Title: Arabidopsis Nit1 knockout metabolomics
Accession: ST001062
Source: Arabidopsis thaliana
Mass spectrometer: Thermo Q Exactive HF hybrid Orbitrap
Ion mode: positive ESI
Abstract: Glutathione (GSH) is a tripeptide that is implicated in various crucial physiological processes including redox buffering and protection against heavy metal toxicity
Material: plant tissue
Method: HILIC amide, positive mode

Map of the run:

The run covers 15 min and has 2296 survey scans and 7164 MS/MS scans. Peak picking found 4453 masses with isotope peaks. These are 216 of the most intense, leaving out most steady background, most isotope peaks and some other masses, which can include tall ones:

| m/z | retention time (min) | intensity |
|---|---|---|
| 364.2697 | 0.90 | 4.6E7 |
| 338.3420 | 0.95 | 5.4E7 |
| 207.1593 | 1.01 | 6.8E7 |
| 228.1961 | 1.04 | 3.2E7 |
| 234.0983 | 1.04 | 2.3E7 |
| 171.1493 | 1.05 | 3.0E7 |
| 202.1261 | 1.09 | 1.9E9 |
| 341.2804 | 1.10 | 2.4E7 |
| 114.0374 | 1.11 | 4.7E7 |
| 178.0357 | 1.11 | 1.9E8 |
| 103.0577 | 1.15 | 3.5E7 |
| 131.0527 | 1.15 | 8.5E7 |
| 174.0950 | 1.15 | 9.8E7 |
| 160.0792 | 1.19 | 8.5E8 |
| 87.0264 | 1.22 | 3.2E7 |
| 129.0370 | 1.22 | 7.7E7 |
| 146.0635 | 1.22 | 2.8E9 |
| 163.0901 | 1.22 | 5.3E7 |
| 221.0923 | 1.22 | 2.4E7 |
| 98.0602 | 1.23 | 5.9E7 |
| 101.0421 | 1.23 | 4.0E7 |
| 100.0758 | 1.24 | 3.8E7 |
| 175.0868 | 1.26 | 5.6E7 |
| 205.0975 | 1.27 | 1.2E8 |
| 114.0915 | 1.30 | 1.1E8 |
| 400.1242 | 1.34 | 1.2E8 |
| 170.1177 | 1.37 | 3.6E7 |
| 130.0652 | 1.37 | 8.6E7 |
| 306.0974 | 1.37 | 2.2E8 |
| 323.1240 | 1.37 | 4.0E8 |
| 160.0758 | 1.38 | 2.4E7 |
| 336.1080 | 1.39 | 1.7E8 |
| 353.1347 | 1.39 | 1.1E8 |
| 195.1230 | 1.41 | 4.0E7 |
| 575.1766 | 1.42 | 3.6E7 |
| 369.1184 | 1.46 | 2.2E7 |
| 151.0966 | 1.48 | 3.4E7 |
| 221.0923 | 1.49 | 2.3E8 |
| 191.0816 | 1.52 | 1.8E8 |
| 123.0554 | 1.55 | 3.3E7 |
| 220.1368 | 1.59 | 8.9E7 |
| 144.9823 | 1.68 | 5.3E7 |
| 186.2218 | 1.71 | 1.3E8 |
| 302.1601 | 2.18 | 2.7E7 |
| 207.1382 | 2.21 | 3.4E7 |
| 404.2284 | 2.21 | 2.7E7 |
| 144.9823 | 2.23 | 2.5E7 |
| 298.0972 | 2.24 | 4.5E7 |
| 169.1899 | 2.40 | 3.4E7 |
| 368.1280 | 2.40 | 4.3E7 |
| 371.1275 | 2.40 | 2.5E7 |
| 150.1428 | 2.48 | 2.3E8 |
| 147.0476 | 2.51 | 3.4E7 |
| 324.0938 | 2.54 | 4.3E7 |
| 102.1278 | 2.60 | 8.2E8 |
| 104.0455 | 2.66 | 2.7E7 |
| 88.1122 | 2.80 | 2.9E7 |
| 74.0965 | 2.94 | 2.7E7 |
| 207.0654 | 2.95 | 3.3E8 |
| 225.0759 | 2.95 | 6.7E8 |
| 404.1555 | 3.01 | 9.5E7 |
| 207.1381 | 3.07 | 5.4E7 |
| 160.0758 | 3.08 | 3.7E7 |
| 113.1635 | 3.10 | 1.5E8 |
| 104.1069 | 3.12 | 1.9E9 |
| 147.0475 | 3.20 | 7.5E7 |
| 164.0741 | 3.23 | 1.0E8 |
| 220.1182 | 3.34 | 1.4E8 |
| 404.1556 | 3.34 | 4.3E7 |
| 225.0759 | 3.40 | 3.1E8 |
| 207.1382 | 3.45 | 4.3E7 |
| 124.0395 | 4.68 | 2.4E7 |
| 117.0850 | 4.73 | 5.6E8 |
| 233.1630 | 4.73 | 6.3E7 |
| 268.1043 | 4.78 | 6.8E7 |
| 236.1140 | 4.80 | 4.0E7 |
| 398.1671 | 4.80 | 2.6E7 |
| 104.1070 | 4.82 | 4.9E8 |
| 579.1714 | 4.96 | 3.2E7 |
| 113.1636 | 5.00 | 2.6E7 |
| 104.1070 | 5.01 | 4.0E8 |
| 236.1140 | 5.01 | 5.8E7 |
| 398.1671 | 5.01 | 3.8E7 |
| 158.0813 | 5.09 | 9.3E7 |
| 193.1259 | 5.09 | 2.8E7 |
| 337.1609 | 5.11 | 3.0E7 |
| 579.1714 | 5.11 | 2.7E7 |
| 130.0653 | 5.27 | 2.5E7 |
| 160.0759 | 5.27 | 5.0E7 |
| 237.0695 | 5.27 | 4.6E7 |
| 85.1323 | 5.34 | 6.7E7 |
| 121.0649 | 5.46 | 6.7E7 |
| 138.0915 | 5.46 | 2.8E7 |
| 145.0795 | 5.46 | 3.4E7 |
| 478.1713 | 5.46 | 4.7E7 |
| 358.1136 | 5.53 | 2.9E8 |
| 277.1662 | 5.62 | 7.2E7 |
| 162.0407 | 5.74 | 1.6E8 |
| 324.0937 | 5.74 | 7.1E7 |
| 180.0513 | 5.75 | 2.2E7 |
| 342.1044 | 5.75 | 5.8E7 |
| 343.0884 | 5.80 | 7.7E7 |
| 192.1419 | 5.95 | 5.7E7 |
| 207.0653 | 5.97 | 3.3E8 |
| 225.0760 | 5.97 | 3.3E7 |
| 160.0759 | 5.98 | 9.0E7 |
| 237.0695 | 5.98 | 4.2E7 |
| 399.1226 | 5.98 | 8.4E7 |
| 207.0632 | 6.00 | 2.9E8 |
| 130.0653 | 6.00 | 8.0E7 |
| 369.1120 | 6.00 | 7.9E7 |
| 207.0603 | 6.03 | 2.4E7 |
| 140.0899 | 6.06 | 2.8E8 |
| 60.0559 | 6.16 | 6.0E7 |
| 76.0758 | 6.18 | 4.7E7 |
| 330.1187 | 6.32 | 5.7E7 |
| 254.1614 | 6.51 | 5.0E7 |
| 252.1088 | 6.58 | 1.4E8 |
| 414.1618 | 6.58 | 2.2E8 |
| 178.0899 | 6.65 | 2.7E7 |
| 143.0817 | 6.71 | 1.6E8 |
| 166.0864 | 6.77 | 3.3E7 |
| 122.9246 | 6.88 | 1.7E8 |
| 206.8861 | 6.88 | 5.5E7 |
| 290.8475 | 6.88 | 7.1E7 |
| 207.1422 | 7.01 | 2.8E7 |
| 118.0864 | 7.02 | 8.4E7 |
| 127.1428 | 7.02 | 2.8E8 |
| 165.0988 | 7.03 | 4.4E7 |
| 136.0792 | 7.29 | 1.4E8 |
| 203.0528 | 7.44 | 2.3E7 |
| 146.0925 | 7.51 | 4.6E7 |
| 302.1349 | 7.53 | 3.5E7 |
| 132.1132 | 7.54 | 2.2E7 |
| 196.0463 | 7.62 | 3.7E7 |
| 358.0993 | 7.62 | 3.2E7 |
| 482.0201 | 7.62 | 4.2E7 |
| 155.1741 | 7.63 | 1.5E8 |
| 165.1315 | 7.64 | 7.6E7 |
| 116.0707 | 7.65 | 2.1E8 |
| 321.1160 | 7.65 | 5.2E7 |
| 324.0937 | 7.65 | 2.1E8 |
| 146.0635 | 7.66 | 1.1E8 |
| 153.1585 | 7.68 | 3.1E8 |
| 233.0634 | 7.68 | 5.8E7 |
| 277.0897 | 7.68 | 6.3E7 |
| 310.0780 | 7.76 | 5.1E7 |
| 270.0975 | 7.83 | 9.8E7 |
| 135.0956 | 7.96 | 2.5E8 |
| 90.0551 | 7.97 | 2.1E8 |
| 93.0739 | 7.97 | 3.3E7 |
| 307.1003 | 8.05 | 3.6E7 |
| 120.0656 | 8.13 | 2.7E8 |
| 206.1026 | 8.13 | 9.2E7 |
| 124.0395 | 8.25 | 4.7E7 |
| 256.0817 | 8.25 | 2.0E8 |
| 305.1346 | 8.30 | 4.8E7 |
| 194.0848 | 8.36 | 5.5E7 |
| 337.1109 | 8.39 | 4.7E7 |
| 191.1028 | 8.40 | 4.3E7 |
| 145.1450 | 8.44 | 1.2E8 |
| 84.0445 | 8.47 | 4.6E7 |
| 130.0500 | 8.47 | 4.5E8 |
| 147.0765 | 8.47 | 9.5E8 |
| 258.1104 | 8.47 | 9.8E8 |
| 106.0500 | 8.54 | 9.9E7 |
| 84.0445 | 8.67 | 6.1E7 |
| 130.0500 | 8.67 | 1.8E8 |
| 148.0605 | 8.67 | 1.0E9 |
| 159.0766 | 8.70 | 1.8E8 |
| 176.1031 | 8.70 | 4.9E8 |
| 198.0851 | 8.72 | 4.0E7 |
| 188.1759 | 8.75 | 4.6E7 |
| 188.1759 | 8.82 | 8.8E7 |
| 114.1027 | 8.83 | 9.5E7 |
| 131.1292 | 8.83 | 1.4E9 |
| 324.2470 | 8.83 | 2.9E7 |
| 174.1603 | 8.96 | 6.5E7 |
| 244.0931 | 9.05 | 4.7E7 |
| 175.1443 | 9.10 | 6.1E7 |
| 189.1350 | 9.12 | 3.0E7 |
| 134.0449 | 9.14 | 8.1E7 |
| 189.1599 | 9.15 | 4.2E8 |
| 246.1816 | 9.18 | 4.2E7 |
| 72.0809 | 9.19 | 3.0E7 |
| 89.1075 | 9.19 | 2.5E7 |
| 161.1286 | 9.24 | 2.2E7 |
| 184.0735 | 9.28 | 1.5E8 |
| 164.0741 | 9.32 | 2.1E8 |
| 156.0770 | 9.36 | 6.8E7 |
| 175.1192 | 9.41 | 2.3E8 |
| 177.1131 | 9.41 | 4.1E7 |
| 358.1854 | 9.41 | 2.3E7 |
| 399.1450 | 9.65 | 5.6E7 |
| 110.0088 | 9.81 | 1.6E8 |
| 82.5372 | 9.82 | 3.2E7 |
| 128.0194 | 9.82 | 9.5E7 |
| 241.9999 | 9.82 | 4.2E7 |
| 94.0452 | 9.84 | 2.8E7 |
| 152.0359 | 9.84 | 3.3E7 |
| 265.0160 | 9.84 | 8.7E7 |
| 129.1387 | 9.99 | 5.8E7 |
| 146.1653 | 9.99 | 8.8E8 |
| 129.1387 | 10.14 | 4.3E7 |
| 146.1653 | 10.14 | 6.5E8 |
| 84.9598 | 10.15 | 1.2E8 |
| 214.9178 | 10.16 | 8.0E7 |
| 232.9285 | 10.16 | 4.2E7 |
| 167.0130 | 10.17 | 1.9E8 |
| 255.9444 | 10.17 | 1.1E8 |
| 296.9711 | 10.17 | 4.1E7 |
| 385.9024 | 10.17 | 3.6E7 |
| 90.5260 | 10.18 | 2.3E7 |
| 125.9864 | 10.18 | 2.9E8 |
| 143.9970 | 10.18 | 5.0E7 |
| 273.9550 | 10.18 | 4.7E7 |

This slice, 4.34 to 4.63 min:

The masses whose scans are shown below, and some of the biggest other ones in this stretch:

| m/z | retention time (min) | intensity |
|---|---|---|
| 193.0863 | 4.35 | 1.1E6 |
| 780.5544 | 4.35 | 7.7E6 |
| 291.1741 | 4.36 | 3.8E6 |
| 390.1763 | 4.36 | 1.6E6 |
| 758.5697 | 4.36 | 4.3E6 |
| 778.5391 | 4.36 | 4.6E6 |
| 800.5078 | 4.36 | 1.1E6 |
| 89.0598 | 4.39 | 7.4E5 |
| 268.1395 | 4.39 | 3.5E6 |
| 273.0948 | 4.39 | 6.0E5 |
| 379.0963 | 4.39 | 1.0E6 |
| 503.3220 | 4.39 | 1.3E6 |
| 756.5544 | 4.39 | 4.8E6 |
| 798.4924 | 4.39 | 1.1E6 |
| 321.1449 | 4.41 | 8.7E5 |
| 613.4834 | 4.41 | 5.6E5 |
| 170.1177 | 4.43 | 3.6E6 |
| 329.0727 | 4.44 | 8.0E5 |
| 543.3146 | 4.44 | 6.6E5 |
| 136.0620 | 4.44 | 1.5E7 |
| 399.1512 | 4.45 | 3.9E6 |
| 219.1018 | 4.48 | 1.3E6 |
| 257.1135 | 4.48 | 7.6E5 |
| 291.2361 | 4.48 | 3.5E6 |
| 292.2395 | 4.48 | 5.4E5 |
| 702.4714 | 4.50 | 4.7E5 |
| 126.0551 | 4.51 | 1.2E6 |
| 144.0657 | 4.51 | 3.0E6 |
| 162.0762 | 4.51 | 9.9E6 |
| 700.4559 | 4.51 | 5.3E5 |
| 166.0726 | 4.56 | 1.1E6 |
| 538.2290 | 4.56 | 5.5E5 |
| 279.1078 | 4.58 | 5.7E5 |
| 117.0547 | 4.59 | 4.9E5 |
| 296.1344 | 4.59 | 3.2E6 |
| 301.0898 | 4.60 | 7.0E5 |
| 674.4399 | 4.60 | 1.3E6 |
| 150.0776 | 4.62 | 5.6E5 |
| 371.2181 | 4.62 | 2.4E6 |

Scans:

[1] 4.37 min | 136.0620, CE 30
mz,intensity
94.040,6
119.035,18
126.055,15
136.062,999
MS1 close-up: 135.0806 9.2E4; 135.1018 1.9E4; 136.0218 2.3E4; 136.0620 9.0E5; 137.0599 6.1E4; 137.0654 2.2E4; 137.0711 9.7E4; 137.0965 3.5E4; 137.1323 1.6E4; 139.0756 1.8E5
Ion formula C5H6N5+; adduct and structure open. Confidence 1.00.
Assigned peaks: 136.062 C5H6N5+ precursor | 119.035 C5H3N4+ | 94.040 C4H4N3+

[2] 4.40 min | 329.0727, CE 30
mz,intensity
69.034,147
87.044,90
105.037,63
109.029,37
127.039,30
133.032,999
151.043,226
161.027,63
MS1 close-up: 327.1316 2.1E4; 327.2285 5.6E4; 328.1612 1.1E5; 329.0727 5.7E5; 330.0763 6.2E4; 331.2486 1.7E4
Candidate ion formulas, none certain: C11H21O7S2+ 0.51; C14H18ClN2O3S+ 0.44. Top candidate: [M+H]+ of C11H20O7S2. Assuming C11H21O7S2+: fragment formulas: 161.027 C6H9O3S+, 151.043 C5H11O3S+, 133.032 C5H9O2S+, 105.037 C4H9OS+, 87.044 C4H7O2+, 69.034 C4H5O+. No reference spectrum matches.

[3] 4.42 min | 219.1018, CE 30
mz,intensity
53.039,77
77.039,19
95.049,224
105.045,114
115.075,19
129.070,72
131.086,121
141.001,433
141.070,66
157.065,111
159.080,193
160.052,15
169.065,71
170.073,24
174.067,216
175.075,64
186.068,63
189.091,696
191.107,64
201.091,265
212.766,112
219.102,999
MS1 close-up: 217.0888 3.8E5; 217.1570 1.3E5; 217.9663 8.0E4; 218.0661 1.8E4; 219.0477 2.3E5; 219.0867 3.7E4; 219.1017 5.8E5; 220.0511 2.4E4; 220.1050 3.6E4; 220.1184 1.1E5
Ion formula C13H15O3+; adduct and structure open. Confidence 1.00.
Ranked candidates for C13H16O4 [M+H-H2O]+: COc1cc(C2OCC3COCC32)ccc1O: 19% | COc1cc(C23COCC2COC3)ccc1O: 6% | none of these: 75%
Assigned peaks: 219.102 C13H15O3+ precursor | 201.091 C13H13O2+ | 191.107 C12H15O2+ | 189.091 C12H13O2+ | 175.075 C11H11O2+ | 174.067 C11H10O2+• | 169.065 C12H9O+ | 159.080 C11H11O+ | 157.065 C11H9O+ | 141.070 C11H9+ | 131.086 C10H11+ | 129.070 C10H9+ | 95.049 C6H7O+ | 53.039 C4H5+

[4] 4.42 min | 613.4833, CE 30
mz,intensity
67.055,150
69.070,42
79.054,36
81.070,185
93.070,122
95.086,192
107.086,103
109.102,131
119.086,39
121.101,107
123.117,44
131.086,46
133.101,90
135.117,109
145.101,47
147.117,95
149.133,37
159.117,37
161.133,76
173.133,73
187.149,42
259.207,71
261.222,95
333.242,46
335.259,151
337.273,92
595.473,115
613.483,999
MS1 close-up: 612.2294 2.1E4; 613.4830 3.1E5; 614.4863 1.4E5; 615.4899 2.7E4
Likely formula C39H64O5 ([M+H]+, ion C39H65O5+). Confidence 0.97. Class: Glycerolipids.
Assigned peaks: 613.483 C39H65O5+ precursor | 595.473 C39H63O4+ | 335.259 C21H35O3+ | 333.242 C21H33O3+ | 261.222 C18H29O+ | 173.133 C13H17+ | 161.133 C12H17+ | 159.117 C12H15+ | 149.133 C11H17+ | 147.117 C11H15+ | 145.101 C11H13+ | 135.117 C10H15+ | 133.101 C10H13+ | 131.086 C10H11+ | 123.117 C9H15+ | 121.101 C9H13+ | 119.086 C9H11+ | 109.102 C8H13+ | 107.086 C8H11+ | 95.086 C7H11+ | 93.070 C7H9+ | 81.070 C6H9+ | 79.054 C6H7+ | 69.070 C5H9+ | 67.055 C5H7+

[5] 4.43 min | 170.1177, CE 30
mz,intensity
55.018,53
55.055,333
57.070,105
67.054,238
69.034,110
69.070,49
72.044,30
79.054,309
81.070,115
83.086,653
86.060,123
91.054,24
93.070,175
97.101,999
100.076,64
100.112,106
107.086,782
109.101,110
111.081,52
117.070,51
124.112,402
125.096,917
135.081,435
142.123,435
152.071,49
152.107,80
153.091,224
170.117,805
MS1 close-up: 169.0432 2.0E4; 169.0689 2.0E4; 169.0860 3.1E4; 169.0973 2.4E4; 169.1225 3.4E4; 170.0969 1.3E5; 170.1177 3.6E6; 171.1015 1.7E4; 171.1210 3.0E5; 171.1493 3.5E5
Ion formula C9H16NO2+; adduct and structure open. Confidence 1.00.
Assigned peaks: 170.117 C9H16NO2+ precursor | 153.091 C9H13O2+ | 152.107 C9H14NO+ | 142.123 C8H16NO+ | 135.081 C9H11O+ | 125.096 C8H13O+ | 124.112 C8H14N+ | 117.070 C9H9+ | 111.081 C7H11O+ | 109.101 C8H13+ | 107.086 C8H11+ | 100.112 C6H14N+ | 100.076 C5H10NO+ | 97.101 C7H13+ | 93.070 C7H9+ | 86.060 C4H8NO+ | 83.086 C6H11+ | 81.070 C6H9+ | 79.054 C6H7+ | 69.070 C5H9+ | 69.034 C4H5O+ | 67.054 C5H7+ | 57.070 C4H9+ | 55.055 C4H7+ | 55.018 C3H3O+

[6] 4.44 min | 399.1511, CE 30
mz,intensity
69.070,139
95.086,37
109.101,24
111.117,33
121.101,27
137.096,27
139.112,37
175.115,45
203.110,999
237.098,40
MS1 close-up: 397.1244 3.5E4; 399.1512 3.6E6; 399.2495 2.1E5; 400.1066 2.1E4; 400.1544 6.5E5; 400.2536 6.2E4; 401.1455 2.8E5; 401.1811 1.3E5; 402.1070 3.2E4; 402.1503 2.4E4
Best ion formula, uncertain: C16H31O7S2+. Confidence 0.51.
Assigned peaks: 203.110 C10H19O2S+ | 175.115 C9H19OS+ | 69.070 C5H9+

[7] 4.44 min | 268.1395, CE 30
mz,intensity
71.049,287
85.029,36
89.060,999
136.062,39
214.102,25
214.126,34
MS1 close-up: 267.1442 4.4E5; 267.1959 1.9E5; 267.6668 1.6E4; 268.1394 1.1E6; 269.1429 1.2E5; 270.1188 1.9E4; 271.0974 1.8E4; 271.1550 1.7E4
Likely formula C10H18O7 ([M+NH4]+, ion C10H22NO7+). Confidence 0.97.
Ranked candidates for C10H18O7 [M+NH4]+: CC(=O)CCOC1OC(CO)C(O)C(O)C1O (in silico): 5% | 3,4-epoxybutyl-alpha-glucopyranoside, OCC1OC(OCCC2CO2)C(O)C(O)C1O: 4% | CC(=O)C(C)OC1OC(CO)C(O)C(O)C1O (in silico): 3% | none of these: 88%
Assigned peaks: 89.060 C4H9O2+ | 71.049 C4H7O+

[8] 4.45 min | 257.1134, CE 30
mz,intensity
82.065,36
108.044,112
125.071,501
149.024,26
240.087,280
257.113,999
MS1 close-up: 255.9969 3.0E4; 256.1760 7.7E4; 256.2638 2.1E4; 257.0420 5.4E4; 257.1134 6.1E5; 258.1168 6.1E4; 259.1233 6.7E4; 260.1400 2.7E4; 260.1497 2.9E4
[M+H]+ of C11H16N2O5; best candidate, uncertain: 1-(beta-Ribofuranosyl)-1,4-dihydronicotinamide, NC(=O)C1=CN(C2OC(CO)C(O)C2O)C=CC1. Confidence 0.59.
Ranked candidates for C11H16N2O5 [M+H]+: 1-(beta-Ribofuranosyl)-1,4-dihydronicotinamide, NC(=O)C1=CN(C2OC(CO)C(O)C2O)C=CC1: 59% | NC(=O)C1=CN(C2(O)COC(CO)C2O)C=CC1: 3% | none of these: 38%
Assigned peaks: 257.113 C11H17N2O5+ precursor | 240.087 C11H14NO5+ | 149.024 C8H5O3+ | 125.071 C6H9N2O+ | 108.044 C6H6NO+ | 82.065 C5H8N+

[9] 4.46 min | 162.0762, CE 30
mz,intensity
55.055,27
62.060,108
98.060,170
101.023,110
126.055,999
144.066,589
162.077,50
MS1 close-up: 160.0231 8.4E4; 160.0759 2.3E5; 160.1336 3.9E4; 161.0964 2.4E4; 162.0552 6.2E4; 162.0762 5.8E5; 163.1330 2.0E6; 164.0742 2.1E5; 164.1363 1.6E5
Likely formula C6H11NO4 ([M+H]+, ion C6H12NO4+). Confidence 1.00.
Ranked candidates for C6H11NO4 [M+H]+: 4-(2-hydroxyethylamino)-4-oxobutanoic acid, O=C(O)CCC(=O)NCCO: 32% | 4-(2-aminoethoxy)-4-oxobutanoic acid, NCCOC(=O)CCC(=O)O: 10% | none of these: 58%
Assigned peaks: 162.077 C6H12NO4+ precursor | 144.066 C6H10NO3+ | 126.055 C6H8NO2+ | 101.023 C4H5O3+ | 98.060 C5H8NO+ | 62.060 C2H8NO+

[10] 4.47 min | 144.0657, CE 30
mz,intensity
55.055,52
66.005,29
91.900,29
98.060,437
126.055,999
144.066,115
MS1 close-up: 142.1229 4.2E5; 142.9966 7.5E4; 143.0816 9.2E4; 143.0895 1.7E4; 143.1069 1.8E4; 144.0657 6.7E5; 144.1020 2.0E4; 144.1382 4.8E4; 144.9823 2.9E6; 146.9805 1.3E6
Appears at about the same time as scan 9, and the two masses fit one molecule, C6H11NO4, as [M+H]+ there and [M+H-H2O]+ here. That would make the ion C6H10NO3+.
Assigned peaks: 144.066 C6H10NO3+ precursor | 126.055 C6H8NO2+ | 98.060 C5H8NO+ | 55.055 C4H7+

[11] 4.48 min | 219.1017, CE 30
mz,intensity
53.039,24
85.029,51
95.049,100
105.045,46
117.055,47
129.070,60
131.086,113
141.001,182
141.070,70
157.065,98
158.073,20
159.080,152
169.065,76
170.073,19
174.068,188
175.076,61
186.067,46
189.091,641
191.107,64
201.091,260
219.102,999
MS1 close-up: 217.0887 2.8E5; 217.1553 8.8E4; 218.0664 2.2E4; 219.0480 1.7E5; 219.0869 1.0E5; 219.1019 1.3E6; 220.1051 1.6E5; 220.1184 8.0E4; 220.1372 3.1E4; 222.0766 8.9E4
Ion formula C13H15O3+; adduct and structure open. Confidence 1.00.
Assigned peaks: 219.102 C13H15O3+ precursor | 201.091 C13H13O2+ | 191.107 C12H15O2+ | 189.091 C12H13O2+ | 175.076 C11H11O2+ | 174.068 C11H10O2+• | 169.065 C12H9O+ | 159.080 C11H11O+ | 157.065 C11H9O+ | 141.070 C11H9+ | 131.086 C10H11+ | 129.070 C10H9+ | 117.055 C5H9O3+ | 95.049 C6H7O+ | 85.029 C4H5O2+

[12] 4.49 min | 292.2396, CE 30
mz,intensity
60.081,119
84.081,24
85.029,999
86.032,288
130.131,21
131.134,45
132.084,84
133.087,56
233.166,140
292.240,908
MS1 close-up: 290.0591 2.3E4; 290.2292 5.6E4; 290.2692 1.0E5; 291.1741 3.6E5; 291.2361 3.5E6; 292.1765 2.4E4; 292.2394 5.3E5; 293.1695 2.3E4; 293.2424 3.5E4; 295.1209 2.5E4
Losses from the precursor: C3H9N to 233.166. By mass alone: 85.029 C4H5O2+, 60.081 C3H10N+. No formula scored well. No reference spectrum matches.

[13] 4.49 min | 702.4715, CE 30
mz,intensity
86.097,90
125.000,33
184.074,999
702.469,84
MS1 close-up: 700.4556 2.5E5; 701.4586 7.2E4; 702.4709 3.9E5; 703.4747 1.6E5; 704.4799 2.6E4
Best ion formula, uncertain: C37H69NO9P+.
Assigned peaks: 702.469 C37H69NO9P+ precursor | 184.074 C5H15NO4P+ | 86.097 C5H12N+

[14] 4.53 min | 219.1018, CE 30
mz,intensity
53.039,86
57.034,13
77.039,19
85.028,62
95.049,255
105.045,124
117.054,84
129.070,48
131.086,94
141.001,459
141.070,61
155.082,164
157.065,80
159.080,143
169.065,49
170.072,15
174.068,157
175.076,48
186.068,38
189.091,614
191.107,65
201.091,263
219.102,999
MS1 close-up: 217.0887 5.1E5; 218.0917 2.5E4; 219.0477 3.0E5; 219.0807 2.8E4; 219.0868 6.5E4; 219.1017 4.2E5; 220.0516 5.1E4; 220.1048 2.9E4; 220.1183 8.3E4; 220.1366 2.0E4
Ion formula C13H15O3+; adduct and structure open. Confidence 1.00.
Ranked candidates for C13H16O4 [M+H-H2O]+: COc1cc(C2OCC3COCC32)ccc1O: 19% | COc1cc(C23COCC2COC3)ccc1O: 6% | none of these: 75%
Assigned peaks: 219.102 C13H15O3+ precursor | 201.091 C13H13O2+ | 191.107 C12H15O2+ | 189.091 C12H13O2+ | 175.076 C11H11O2+ | 174.068 C11H10O2+• | 169.065 C12H9O+ | 159.080 C11H11O+ | 157.065 C11H9O+ | 141.070 C11H9+ | 131.086 C10H11+ | 129.070 C10H9+ | 117.054 C5H9O3+ | 95.049 C6H7O+ | 85.028 C4H5O2+ | 53.039 C4H5+

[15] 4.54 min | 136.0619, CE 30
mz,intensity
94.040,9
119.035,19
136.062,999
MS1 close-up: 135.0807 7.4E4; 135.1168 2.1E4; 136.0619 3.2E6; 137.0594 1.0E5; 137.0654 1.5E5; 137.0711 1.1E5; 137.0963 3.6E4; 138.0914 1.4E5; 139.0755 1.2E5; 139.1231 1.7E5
Ion formula C5H6N5+; adduct and structure open. Confidence 1.00.
Assigned peaks: 136.062 C5H6N5+ precursor | 119.035 C5H3N4+ | 94.040 C4H4N3+

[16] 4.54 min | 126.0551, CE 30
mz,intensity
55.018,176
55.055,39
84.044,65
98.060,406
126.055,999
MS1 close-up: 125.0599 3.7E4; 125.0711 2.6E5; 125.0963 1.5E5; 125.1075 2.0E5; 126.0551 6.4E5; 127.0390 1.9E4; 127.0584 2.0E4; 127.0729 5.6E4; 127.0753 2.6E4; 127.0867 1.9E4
Comes out with scan 9, which has this ion among its fragments, so it may be a piece formed before the scan. From this scan alone: Ion formula C6H8NO2+; adduct and structure open. Confidence 1.00.
Assigned peaks: 126.055 C6H8NO2+ precursor | 98.060 C5H8NO+ | 84.044 C4H6NO+ | 55.055 C4H7+ | 55.018 C3H3O+

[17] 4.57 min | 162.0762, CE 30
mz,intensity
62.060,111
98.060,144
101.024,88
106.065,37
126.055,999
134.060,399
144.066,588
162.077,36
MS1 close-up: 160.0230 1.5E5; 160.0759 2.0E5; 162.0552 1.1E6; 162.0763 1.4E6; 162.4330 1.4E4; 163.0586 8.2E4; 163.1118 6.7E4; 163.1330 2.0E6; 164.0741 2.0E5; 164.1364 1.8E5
Likely formula C6H11NO4 ([M+H]+, ion C6H12NO4+). Confidence 0.99.
Ranked candidates for C6H11NO4 [M+H]+: 4-(2-aminoethoxy)-4-oxobutanoic acid, NCCOC(=O)CCC(=O)O: 10% | 4-(2-hydroxyethylamino)-4-oxobutanoic acid, O=C(O)CCC(=O)NCCO: 7% | none of these: 83%
Assigned peaks: 162.077 C6H12NO4+ precursor | 144.066 C6H10NO3+ | 126.055 C6H8NO2+ | 101.024 C4H5O3+ | 98.060 C5H8NO+ | 62.060 C2H8NO+

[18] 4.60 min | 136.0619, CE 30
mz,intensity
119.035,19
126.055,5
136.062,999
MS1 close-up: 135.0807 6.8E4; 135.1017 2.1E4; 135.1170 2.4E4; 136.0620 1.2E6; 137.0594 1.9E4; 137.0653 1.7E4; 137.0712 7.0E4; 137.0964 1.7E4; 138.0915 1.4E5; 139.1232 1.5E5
Ion formula C5H6N5+; adduct and structure open. Confidence 1.00.
Assigned peaks: 136.062 C5H6N5+ precursor | 119.035 C5H3N4+

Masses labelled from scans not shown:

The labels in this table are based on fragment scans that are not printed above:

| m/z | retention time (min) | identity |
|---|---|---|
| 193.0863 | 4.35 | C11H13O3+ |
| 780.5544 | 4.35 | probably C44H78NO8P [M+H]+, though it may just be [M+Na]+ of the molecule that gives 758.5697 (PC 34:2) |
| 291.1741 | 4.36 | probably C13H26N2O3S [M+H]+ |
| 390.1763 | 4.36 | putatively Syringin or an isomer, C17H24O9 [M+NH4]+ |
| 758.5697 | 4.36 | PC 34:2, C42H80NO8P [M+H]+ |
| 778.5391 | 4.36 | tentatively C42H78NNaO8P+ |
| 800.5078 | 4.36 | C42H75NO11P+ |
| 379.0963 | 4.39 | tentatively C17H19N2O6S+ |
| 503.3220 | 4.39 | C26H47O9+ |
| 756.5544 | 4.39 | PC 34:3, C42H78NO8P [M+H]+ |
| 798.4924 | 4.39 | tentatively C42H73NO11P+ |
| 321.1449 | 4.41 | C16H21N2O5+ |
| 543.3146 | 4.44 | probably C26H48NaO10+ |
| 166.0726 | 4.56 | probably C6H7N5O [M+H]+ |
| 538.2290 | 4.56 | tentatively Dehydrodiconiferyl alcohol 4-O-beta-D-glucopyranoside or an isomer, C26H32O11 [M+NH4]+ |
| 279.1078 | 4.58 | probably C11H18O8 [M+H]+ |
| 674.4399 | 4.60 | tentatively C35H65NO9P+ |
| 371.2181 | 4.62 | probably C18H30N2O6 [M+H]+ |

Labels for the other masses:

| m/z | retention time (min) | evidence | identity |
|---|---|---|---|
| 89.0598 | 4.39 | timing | probably an in-source fragment of the molecule that gives 268.1395 (C10H18O7) |
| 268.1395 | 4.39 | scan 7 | probably C10H18O7 [M+NH4]+ |
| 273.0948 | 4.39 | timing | probably [M+Na]+ of the molecule that gives 268.1395 (C10H18O7) |
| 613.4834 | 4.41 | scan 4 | probably C39H64O5 [M+H]+ |
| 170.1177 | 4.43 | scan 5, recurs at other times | C9H16NO2+ (perhaps background, or a peak's tail) |
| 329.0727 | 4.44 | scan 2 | unknown |
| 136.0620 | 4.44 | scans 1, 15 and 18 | C5H6N5+ |
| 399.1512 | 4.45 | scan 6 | tentatively C16H31O7S2+ |
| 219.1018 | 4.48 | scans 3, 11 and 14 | C13H15O3+ |
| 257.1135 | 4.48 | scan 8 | tentatively 1-(beta-Ribofuranosyl)-1,4-dihydronicotinamide, C11H16N2O5 [M+H]+ |
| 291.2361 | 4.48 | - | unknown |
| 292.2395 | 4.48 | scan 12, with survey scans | probably an isotope peak of 291.2361 |
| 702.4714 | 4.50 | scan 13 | tentatively C37H69NO9P+ |
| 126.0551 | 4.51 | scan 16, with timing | C6H8NO2+, probably an in-source fragment of the molecule that gives 162.0762 (C6H11NO4) |
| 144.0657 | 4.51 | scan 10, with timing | probably [M+H-H2O]+ of the molecule that gives 162.0762 (C6H11NO4) |
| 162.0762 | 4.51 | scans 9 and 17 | probably C6H11NO4 [M+H]+ |
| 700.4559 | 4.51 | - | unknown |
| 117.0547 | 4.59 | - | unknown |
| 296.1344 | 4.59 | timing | probably [M+NH4]+ of the molecule that gives 279.1078 (C11H18O8) |
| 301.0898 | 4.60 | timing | probably [M+Na]+ of the molecule that gives 279.1078 (C11H18O8) |
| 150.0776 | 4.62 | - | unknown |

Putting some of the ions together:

- At 4.39 min, 3 masses probably come from one molecule, C10H18O7: 268.1395 [M+NH4]+, 273.0948 [M+Na]+ and 89.0598 fragment.
- At 4.51 min, 3 masses probably come from one molecule, C6H11NO4: 162.0762 [M+H]+, 144.0657 [M+H-H2O]+ and 126.0551 fragment.
- At 4.58 min, 3 masses probably come from one molecule, C11H18O8: 279.1078 [M+H]+, 301.0898 [M+Na]+ and 296.1344 [M+NH4]+.